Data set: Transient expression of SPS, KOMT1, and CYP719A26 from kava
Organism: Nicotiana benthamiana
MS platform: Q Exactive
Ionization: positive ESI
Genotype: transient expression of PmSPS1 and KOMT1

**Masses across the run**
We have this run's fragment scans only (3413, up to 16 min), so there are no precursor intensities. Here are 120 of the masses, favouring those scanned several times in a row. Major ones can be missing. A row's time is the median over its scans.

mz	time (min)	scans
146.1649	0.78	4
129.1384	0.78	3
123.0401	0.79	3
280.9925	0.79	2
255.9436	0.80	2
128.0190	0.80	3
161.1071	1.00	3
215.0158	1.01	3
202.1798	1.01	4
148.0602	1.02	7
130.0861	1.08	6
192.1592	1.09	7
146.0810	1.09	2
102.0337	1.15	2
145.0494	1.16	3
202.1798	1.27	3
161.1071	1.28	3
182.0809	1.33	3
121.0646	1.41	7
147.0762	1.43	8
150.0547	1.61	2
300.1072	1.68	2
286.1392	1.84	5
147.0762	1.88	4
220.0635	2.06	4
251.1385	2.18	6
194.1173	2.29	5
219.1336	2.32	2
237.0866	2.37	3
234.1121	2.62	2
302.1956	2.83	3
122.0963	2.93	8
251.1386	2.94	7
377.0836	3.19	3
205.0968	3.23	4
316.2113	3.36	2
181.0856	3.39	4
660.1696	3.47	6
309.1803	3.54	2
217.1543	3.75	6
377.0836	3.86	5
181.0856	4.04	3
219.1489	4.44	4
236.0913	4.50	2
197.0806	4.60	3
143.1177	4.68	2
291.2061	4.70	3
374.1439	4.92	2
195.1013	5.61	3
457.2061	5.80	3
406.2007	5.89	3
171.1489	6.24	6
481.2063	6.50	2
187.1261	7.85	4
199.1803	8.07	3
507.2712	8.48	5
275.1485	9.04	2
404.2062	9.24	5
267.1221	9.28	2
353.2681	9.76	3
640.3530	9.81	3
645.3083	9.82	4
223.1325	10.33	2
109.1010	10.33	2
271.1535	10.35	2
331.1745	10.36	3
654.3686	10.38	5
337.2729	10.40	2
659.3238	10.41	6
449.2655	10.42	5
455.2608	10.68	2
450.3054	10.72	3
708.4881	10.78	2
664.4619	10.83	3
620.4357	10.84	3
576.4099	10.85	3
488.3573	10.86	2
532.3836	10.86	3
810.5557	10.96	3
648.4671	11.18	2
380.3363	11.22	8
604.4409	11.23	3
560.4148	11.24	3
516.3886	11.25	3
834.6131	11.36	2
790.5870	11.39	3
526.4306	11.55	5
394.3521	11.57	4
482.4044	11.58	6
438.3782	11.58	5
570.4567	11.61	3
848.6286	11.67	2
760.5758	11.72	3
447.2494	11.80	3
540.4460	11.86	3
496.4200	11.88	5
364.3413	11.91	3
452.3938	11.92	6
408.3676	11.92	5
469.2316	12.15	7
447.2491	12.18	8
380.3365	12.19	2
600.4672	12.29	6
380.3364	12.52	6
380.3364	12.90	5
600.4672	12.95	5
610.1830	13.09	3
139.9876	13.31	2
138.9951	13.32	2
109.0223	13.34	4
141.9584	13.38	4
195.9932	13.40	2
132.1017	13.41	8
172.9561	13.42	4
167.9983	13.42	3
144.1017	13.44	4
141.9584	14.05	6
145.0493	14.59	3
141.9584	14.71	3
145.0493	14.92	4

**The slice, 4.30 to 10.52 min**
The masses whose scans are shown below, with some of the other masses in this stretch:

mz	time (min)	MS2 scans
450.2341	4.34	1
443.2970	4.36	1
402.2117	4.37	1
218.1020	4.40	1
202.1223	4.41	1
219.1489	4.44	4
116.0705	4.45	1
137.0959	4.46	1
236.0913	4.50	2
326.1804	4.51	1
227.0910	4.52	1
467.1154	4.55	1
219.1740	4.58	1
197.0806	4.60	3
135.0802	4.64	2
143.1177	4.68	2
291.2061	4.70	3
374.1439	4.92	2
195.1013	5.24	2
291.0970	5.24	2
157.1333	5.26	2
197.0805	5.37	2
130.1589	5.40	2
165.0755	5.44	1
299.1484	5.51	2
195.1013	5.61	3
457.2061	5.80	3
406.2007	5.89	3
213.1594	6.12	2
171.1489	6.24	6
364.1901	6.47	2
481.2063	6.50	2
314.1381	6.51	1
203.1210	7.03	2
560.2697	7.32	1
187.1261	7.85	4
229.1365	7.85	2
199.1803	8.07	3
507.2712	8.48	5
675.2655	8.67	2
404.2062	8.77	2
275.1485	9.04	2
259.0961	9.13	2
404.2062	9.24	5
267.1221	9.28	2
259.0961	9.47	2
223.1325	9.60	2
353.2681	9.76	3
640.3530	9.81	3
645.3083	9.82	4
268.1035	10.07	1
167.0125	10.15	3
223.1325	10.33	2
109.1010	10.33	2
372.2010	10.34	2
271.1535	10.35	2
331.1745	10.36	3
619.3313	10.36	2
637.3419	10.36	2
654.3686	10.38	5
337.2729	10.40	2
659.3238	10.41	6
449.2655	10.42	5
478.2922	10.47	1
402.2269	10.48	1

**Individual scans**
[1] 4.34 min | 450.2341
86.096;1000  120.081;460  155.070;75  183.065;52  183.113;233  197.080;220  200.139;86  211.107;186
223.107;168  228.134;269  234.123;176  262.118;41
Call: Likely formula C21H31N5O6 ([M+H]+, ion C21H32N5O6+). Class: Polypeptides.
Possible structures for C21H31N5O6 [M+H]+ (probability): CC(C)CC(N)C(=O)NC(CC(N)=O)C(=O)NC(Cc1ccccc1)C(=O)NCC(=O)O (in silico): 0.21; other: 0.79
Peaks: 86.096: C5H12N+; 120.081: C8H10N+; 155.070: C8H11O3+; 183.065: C9H11O4+; 183.113: C9H15N2O2+; 197.080: C10H13O4+; 200.139: C9H18N3O2+; 211.107: C10H15N2O3+; 223.107: C11H15N2O3+; 228.134: C10H18N3O3+; 234.123: C12H16N3O2+; 262.118: C13H16N3O3+

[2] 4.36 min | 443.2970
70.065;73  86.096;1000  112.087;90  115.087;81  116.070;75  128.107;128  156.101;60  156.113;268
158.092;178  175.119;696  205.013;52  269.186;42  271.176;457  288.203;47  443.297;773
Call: Likely formula C20H38N6O5 ([M+H]+, ion C20H39N6O5+).
Peaks: 70.065: C4H8N+; 86.096: C5H12N+; 112.087: C5H10N3+; 115.087: C5H11N2O+; 116.070: C5H10NO2+; 128.107: C7H14NO+; 156.101: C8H14NO2+; 156.113: C7H14N3O+; 158.092: C6H12N3O2+; 175.119: C6H15N4O2+; 269.186: C14H25N2O3+; 271.176: C12H23N4O3+; 288.203: C12H26N5O3+; 443.297: C20H39N6O5+ (precursor)

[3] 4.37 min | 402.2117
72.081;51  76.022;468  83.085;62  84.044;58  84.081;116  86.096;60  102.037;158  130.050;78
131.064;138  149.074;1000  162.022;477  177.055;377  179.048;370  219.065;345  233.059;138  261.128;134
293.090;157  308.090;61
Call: Small ions: 130.050 C5H8NO3+, 86.096 C5H12N+, 84.081 C5H10N+, 84.044 C4H6NO+, 83.085 C6H11+, 72.081 C4H10N+. No confident formula. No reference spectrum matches.

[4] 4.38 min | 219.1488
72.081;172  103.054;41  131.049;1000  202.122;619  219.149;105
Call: Ion formula C13H19N2O+; adduct and structure open. Class: Cinnamic acids and derivatives. Possibly formed in the source.
Peaks: 72.081: C4H10N+; 103.054: C8H7+; 131.049: C9H7O+ (loss of C4H12N2); 202.122: C13H16NO+ (loss of NH3); 219.149: C13H19N2O+ (precursor)

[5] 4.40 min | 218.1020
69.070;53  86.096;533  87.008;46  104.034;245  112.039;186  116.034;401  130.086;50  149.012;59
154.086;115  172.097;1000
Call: Likely formula C9H15NO5 ([M+H]+, ion C9H16NO5+). Class: Carboxylic acids and derivatives.
Possible structures for C9H15NO5 [M+H]+ (probability): 2-[(2-carboxyacetyl)amino]-4-methylpentanoic acid, CC(C)CC(NC(=O)CC(=O)O)C(=O)O (in silico): 0.20; other: 0.80
Peaks: 69.070: C5H9+; 86.096: C5H12N+; 87.008: C3H3O3+; 104.034: C3H6NO3+; 112.039: C5H6NO2+; 116.034: C4H6NO3+; 130.086: C6H12NO2+ (loss of C3H4O3); 154.086: C8H12NO2+ (loss of CH2O2 + H2O); 172.097: C8H14NO3+ (loss of CH2O2)

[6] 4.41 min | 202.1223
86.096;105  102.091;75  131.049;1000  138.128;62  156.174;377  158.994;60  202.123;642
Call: Ion formula C13H16NO+; adduct and structure open.
Possible structures for C13H15NO [M+H]+ (probability): N-but-3-enyl-3-phenylprop-2-enamide, C=CCCNC(=O)C=Cc1ccccc1: 0.17; N-(2-methylprop-2-enyl)-3-phenylprop-2-enamide, C=C(C)CNC(=O)C=Cc1ccccc1: 0.06; 1-Cinnamoylpyrrolidine, O=C(C=Cc1ccccc1)N1CCCC1: 0.05; other: 0.72
Peaks: 86.096: C5H12N+; 102.091: C5H12NO+; 131.049: C9H7O+ (loss of C4H9N); 202.123: C13H16NO+ (precursor)

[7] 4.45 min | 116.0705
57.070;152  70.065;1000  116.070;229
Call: Likely formula C5H9NO2 ([M+H]+, ion C5H10NO2+). Class: Carboxylic acids and derivatives.
Possible structures for C5H9NO2 [M+H]+ (probability): Proline, O=C(O)C1CCCN1: 0.45; other: 0.55
Peaks: 57.070: C4H9+ (loss of CHNO2); 70.065: C4H8N+ (loss of CH2O2); 116.070: C5H10NO2+ (precursor)

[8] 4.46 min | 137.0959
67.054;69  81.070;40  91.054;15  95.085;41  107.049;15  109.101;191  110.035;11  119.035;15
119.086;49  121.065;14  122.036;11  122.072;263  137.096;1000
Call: Ion formula C9H13O+; adduct and structure open.
Peaks: 67.054: C5H7+ (loss of C4H6O); 81.070: C6H9+ (loss of C3H4O); 91.054: C7H7+ (loss of C2H6O); 95.085: C7H11+ (loss of C2H2O); 107.049: C7H7O+ (loss of C2H6); 109.101: C8H13+ (loss of CO); 119.086: C9H11+ (loss of H2O); 121.065: C8H9O+ (loss of CH4); 122.072: C8H10O+•; 137.096: C9H13O+ (precursor)

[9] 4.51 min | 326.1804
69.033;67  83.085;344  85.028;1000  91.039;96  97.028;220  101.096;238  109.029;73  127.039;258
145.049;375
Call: Likely formula C13H24O8 ([M+NH4]+, ion C13H28NO8+). Class: Fatty Acyls.
Peaks: 69.033: C4H5O+; 83.085: C6H11+; 85.028: C4H5O2+; 91.039: C3H7O3+; 97.028: C5H5O2+; 101.096: C6H13O+; 109.029: C6H5O2+; 127.039: C6H7O3+; 145.049: C6H9O4+

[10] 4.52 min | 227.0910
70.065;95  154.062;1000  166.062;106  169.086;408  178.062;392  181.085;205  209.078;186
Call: Tentatively 2-hydroxy-1-(3,4,5-trimethoxyphenyl)ethanone, COc1cc(C(=O)CO)cc(OC)c1OC (C11H14O5, [M+H]+).
Possible structures for C11H14O5 [M+H]+ (probability): 2-hydroxy-1-(3,4,5-trimethoxyphenyl)ethanone, COc1cc(C(=O)CO)cc(OC)c1OC: 0.54; COc1cc(C(=O)CO)c(C)c(O)c1OC: 0.03; other: 0.43
Peaks: 154.062: C8H10O3+•; 166.062: C9H10O3+•; 169.086: C9H13O3+ (loss of C2H2O2); 178.062: C10H10O3+•

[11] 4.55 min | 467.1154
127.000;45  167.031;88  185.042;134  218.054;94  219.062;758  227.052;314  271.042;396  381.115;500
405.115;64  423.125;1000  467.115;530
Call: Likely formula C19H24O12 ([M+Na]+, ion C19H24NaO12+). Class: Organooxygen compounds.
Peaks: 127.000: C3H4NaO4+; 167.031: C6H8NaO4+; 185.042: C6H10NaO5+; 219.062: C10H12NaO4+; 227.052: C8H12NaO6+; 271.042: C9H12NaO8+; 381.115: C16H22NaO9+ (loss of C3H2O3); 405.115: C18H22NaO9+ (loss of CH2O3); 423.125: C18H24NaO10+ (loss of CO2); 467.115: C19H24NaO12+ (precursor)

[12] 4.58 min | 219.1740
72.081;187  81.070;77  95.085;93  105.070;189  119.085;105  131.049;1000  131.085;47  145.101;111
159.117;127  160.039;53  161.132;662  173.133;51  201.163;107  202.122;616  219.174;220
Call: Ion formula C15H23O+; adduct and structure open. Much of the strong signal is not assigned to this ion.

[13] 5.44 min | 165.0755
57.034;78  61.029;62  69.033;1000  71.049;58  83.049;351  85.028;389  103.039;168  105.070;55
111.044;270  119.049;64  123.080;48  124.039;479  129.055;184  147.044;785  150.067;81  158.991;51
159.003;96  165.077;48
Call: Tentative composition C6H13O5+. The call may need more than this one scan.
Peaks: 57.034: C3H5O+; 61.029: C2H5O2+; 69.033: C4H5O+; 71.049: C4H7O+ (loss of C2H6O4); 83.049: C5H7O+; 85.028: C4H5O2+; 103.039: C4H7O3+ (loss of C2H6O2); 111.044: C6H7O2+ (loss of 3 H2O); 129.055: C6H9O3+ (loss of 2 H2O); 165.077: C6H13O5+ (precursor)

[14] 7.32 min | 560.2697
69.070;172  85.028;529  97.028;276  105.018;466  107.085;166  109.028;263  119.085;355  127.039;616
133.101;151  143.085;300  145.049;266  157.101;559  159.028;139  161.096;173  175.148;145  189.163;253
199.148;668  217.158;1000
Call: Likely formula C26H38O12 ([M+NH4]+, ion C26H42NO12+).
Peaks: 69.070: C5H9+; 85.028: C4H5O2+; 97.028: C5H5O2+; 105.018: C3H5O4+; 107.085: C8H11+; 109.028: C6H5O2+; 119.085: C9H11+; 127.039: C6H7O3+; 133.101: C10H13+; 143.085: C11H11+; 145.049: C6H9O4+; 157.101: C12H13+; 159.028: C6H7O5+; 161.096: C11H13O+; 175.148: C13H19+; 189.163: C14H21+; 199.148: C15H19+; 217.158: C15H21O+

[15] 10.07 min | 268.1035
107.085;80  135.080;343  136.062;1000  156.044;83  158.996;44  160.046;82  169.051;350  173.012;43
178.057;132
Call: Tentatively Adenosine, Nc1ncnc2c1ncn2C1OC(CO)C(O)C1O or a related isomer (C10H13N5O4, [M+H]+).
Possible structures for C10H13N5O4 [M+H]+ (probability): Adenosine, Nc1ncnc2c1ncn2C1OC(CO)C(O)C1O: 0.26; 2-(hydroxymethyl)-5-(2-imino-1H-purin-9-yl)oxolane-3,4-diol, N=c1nc2c(c[nH]1)ncn2C1OC(CO)C(O)C1O: 0.12; 2-(6-aminopurin-9-yl)-5-methoxyoxolane-3,4-diol, COC1OC(n2cnc3c(N)ncnc32)C(O)C1O: 0.07; 2-(6-aminopurin-9-yl)oxane-3,4,5-triol, Nc1ncnc2c1ncn2C1OCC(O)C(O)C1O: 0.05; other: 0.50
Peaks: 136.062: C5H6N5+; 169.051: C9H5N4+

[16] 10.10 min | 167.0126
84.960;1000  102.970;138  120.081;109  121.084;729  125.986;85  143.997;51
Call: Reads as inorganic or metal-containing ion. A better scan would help confirm this.

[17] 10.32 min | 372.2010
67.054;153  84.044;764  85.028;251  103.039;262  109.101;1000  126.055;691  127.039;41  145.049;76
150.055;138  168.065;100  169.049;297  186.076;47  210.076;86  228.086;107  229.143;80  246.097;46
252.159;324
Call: Tentative composition C18H30NO7+.
Peaks: 67.054: C5H7+; 84.044: C4H6NO+; 85.028: C4H5O2+; 103.039: C4H7O3+; 109.101: C8H13+; 126.055: C6H8NO2+; 127.039: C6H7O3+; 145.049: C6H9O4+; 150.055: C8H8NO2+; 168.065: C8H10NO3+; 169.049: C8H9O4+; 186.076: C8H12NO4+; 210.076: C10H12NO4+; 228.086: C10H14NO5+; 229.143: C12H21O4+; 246.097: C10H16NO6+; 252.159: C14H22NO3+

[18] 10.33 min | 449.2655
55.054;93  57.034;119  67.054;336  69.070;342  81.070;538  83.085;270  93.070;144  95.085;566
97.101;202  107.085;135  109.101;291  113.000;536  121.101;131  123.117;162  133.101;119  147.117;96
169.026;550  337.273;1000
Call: Tentatively CCCCCC=CCC=CCCCCCCCC(=O)OCC(O)COP(=O)(O)OC or a related isomer (C22H41O7P, [M+H]+). Class: Glycerophospholipids.
Possible structures for C22H41O7P [M+H]+ (probability): CCCCCC=CCC=CCCCCCCCC(=O)OCC(O)COP(=O)(O)OC: 0.44; CCCCCC=CCC=CCCCCCCCC(=O)OC(CO)COP(=O)(O)OC (in silico): 0.05; other: 0.51
Peaks: 55.054: C4H7+; 57.034: C3H5O+; 67.054: C5H7+; 69.070: C5H9+; 81.070: C6H9+; 83.085: C6H11+; 93.070: C7H9+; 95.085: C7H11+; 97.101: C7H13+; 107.085: C8H11+; 109.101: C8H13+; 113.000: CH6O4P+; 121.101: C9H13+; 123.117: C9H15+; 133.101: C10H13+; 147.117: C11H15+; 169.026: C4H10O5P+; 337.273: C21H37O3+

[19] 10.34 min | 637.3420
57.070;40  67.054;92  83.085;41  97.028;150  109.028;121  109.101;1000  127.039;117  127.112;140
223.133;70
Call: Tentatively CCC(C)CCCC(=O)OC1C(OC2(CO)OC(COC(C)=O)C(O)C2O)OC(CO)C(O)C1OC(=O)CCCC(C)CC or a related isomer (C30H52O14, [M+H]+). Class: Saccharolipids.
Peaks: 57.070: C4H9+; 67.054: C5H7+; 83.085: C6H11+; 97.028: C5H5O2+; 109.028: C6H5O2+; 109.101: C8H13+; 127.039: C6H7O3+; 127.112: C8H15O+; 223.133: C13H19O3+

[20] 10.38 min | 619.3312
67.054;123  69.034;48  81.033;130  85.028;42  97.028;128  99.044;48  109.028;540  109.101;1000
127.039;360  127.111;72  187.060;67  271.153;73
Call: Appears at about the same time as scan 19, and together they fit one molecule, C30H52O14, as [M+H]+ there and [M+H-H2O]+ here. Tentatively CCC(C)CCCC(=O)OC1C(OC2(CO)OC(COC(C)=O)C(O)C2O)OC(CO)C(O)C1OC(=O)CCCC(C)CC or a related isomer (C30H52O14, [M+H-H2O]+). Class: Saccharolipids.
Peaks: 67.054: C5H7+; 69.034: C4H5O+; 81.033: C5H5O+; 85.028: C4H5O2+; 97.028: C5H5O2+; 99.044: C5H7O2+; 109.028: C6H5O2+; 109.101: C8H13+; 127.039: C6H7O3+; 127.111: C8H15O+; 187.060: C8H11O5+; 271.153: C14H23O5+

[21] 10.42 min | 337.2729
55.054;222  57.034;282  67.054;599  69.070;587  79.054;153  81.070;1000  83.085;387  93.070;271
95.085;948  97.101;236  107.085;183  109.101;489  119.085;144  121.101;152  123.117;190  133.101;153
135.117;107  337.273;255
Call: Ion formula C21H37O3+; adduct and structure open.
Peaks: 55.054: C4H7+; 57.034: C3H5O+; 67.054: C5H7+; 69.070: C5H9+; 79.054: C6H7+; 81.070: C6H9+; 83.085: C6H11+; 93.070: C7H9+; 95.085: C7H11+; 97.101: C7H13+; 107.085: C8H11+; 109.101: C8H13+; 119.085: C9H11+; 121.101: C9H13+; 123.117: C9H15+; 133.101: C10H13+; 135.117: C10H15+; 337.273: C21H37O3+ (precursor)

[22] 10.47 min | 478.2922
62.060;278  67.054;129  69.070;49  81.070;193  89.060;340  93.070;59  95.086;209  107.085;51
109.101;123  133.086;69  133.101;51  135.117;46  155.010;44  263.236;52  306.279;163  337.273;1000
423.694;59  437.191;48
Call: Fragments are those of a lysophosphatidylethanolamine. Mass fits LPE 18:2, C23H44NO7P, as [M+H]+. Double-bond position and branching are not determined.
Peaks: 62.060: C2H8NO+; 67.054: C5H7+; 69.070: C5H9+; 81.070: C6H9+; 89.060: C4H9O2+; 93.070: C7H9+; 95.086: C7H11+; 107.085: C8H11+; 109.101: C8H13+; 133.086: C6H13O3+; 133.101: C10H13+; 135.117: C10H15+; 155.010: C3H8O5P+; 263.236: C18H31O+; 306.279: C20H36NO+; 337.273: C21H37O3+

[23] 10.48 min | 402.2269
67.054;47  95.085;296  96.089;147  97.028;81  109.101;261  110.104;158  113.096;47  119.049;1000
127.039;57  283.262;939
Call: Small ions: 127.039 C6H7O3+, 109.101 C8H13+, 97.028 C5H5O2+, 95.085 C7H11+. No confident formula. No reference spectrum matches.

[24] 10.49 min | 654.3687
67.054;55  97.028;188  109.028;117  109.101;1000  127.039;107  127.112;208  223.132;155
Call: Appears at about the same time as scan 19, and the two masses fit one molecule, C30H52O14, as [M+H]+ there and [M+NH4]+ here. Tentatively CCC(C)CCCC(=O)OC1C(OC2(CO)OC(COC(C)=O)C(O)C2O)OC(CO)C(O)C1OC(=O)CCCC(C)CC or a related isomer (C30H52O14, [M+NH4]+). Class: Saccharolipids.
Possible structures for C30H52O14 [M+NH4]+ (probability): CCC(C)CCCC(=O)OC1C(OC2(CO)OC(COC(C)=O)C(O)C2O)OC(CO)C(O)C1OC(=O)CCCC(C)CC: 0.13; other: 0.87
Peaks: 67.054: C5H7+; 97.028: C5H5O2+; 109.028: C6H5O2+; 109.101: C8H13+; 127.039: C6H7O3+; 127.112: C8H15O+; 223.132: C13H19O3+

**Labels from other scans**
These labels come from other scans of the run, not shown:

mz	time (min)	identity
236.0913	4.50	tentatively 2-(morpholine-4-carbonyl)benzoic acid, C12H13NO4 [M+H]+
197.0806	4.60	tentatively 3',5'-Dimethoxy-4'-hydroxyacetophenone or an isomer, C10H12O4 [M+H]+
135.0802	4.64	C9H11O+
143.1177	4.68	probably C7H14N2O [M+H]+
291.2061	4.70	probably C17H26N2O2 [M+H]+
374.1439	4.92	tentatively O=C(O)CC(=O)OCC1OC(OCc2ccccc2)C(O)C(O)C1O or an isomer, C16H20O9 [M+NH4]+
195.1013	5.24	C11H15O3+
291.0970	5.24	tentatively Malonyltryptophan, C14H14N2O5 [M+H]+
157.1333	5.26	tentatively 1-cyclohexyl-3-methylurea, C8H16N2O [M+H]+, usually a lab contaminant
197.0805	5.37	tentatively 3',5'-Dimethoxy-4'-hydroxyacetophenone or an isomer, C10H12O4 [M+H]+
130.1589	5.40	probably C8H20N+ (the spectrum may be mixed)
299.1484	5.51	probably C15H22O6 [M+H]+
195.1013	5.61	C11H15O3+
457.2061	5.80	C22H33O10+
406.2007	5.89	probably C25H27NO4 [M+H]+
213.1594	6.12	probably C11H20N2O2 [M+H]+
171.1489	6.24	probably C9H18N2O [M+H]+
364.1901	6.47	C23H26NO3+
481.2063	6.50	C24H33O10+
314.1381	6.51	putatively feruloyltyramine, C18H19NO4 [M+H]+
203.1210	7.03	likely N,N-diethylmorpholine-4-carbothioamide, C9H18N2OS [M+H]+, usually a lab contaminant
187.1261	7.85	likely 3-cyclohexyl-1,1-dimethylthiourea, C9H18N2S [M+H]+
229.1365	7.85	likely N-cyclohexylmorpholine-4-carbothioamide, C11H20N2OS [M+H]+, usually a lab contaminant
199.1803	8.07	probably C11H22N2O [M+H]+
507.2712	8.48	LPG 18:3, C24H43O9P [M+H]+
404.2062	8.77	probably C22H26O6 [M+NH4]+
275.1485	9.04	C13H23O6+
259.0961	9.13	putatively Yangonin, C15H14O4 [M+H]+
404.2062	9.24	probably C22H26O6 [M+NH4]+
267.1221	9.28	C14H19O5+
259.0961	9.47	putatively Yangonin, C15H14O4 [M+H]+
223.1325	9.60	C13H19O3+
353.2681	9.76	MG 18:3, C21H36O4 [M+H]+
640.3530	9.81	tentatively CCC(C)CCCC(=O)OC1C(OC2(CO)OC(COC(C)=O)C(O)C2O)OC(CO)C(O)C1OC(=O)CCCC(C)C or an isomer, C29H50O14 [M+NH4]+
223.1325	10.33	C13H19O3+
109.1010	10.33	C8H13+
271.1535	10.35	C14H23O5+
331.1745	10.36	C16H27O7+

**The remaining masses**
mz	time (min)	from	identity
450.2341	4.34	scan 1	probably C21H31N5O6 [M+H]+
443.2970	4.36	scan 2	probably C20H38N6O5 [M+H]+
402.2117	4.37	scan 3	unlabelled
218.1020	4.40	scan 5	probably C9H15NO5 [M+H]+
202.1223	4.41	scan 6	C13H16NO+
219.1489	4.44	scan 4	C13H19N2O+
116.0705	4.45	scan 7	probably C5H9NO2 [M+H]+
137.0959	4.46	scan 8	C9H13O+
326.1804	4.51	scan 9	probably C13H24O8 [M+NH4]+
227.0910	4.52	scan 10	tentatively 2-hydroxy-1-(3,4,5-trimethoxyphenyl)ethanone, C11H14O5 [M+H]+
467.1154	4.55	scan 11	probably C19H24O12 [M+Na]+
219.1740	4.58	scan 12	probably C15H23O+ (the spectrum may be mixed)
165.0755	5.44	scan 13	tentatively C6H13O5+
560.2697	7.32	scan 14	probably C26H38O12 [M+NH4]+
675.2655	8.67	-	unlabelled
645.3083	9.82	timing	probably [M+Na]+ of the molecule that gives 640.3530 (C29H50O14)
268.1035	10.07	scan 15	tentatively Adenosine or an isomer, C10H13N5O4 [M+H]+
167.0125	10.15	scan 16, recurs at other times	probably an inorganic or metal-containing ion (perhaps background, or a peak's tail)
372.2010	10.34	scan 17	tentatively C18H30NO7+
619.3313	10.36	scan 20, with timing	probably [M+H-H2O]+ of the molecule that gives 637.3419 (C30H52O14)
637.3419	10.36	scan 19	tentatively CCC(C)CCCC(=O)OC1C(OC2(CO)OC(COC(C)=O)C(O)C2O)OC(CO)C(O)C1OC(=O)CCCC(C)CC or an isomer, C30H52O14 [M+H]+
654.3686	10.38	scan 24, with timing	probably [M+NH4]+ of the molecule that gives 637.3419 (C30H52O14)
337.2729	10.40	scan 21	C21H37O3+
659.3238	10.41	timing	probably [M+Na]+ of the molecule that gives 637.3419 (C30H52O14)
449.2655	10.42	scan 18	tentatively CCCCCC=CCC=CCCCCCCCC(=O)OCC(O)COP(=O)(O)OC or an isomer, C22H41O7P [M+H]+
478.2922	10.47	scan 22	LPE 18:2, C23H44NO7P [M+H]+
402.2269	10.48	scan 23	unlabelled

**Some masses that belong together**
- At 9.81 min, 2 masses probably come from one molecule, tentatively CCC(C)CCCC(=O)OC1C(OC2(CO)OC(COC(C)=O)C(O)C2O)OC(CO)C(O)C1OC(=O)CCCC(C)C or an isomer (C29H50O14): 640.3530 [M+NH4]+ and 645.3083 [M+Na]+.
- At 10.36 min, 4 masses probably come from one molecule, tentatively CCC(C)CCCC(=O)OC1C(OC2(CO)OC(COC(C)=O)C(O)C2O)OC(CO)C(O)C1OC(=O)CCCC(C)CC or an isomer (C30H52O14): 637.3419 [M+H]+, 659.3238 [M+Na]+, 654.3686 [M+NH4]+ and 619.3313 [M+H-H2O]+.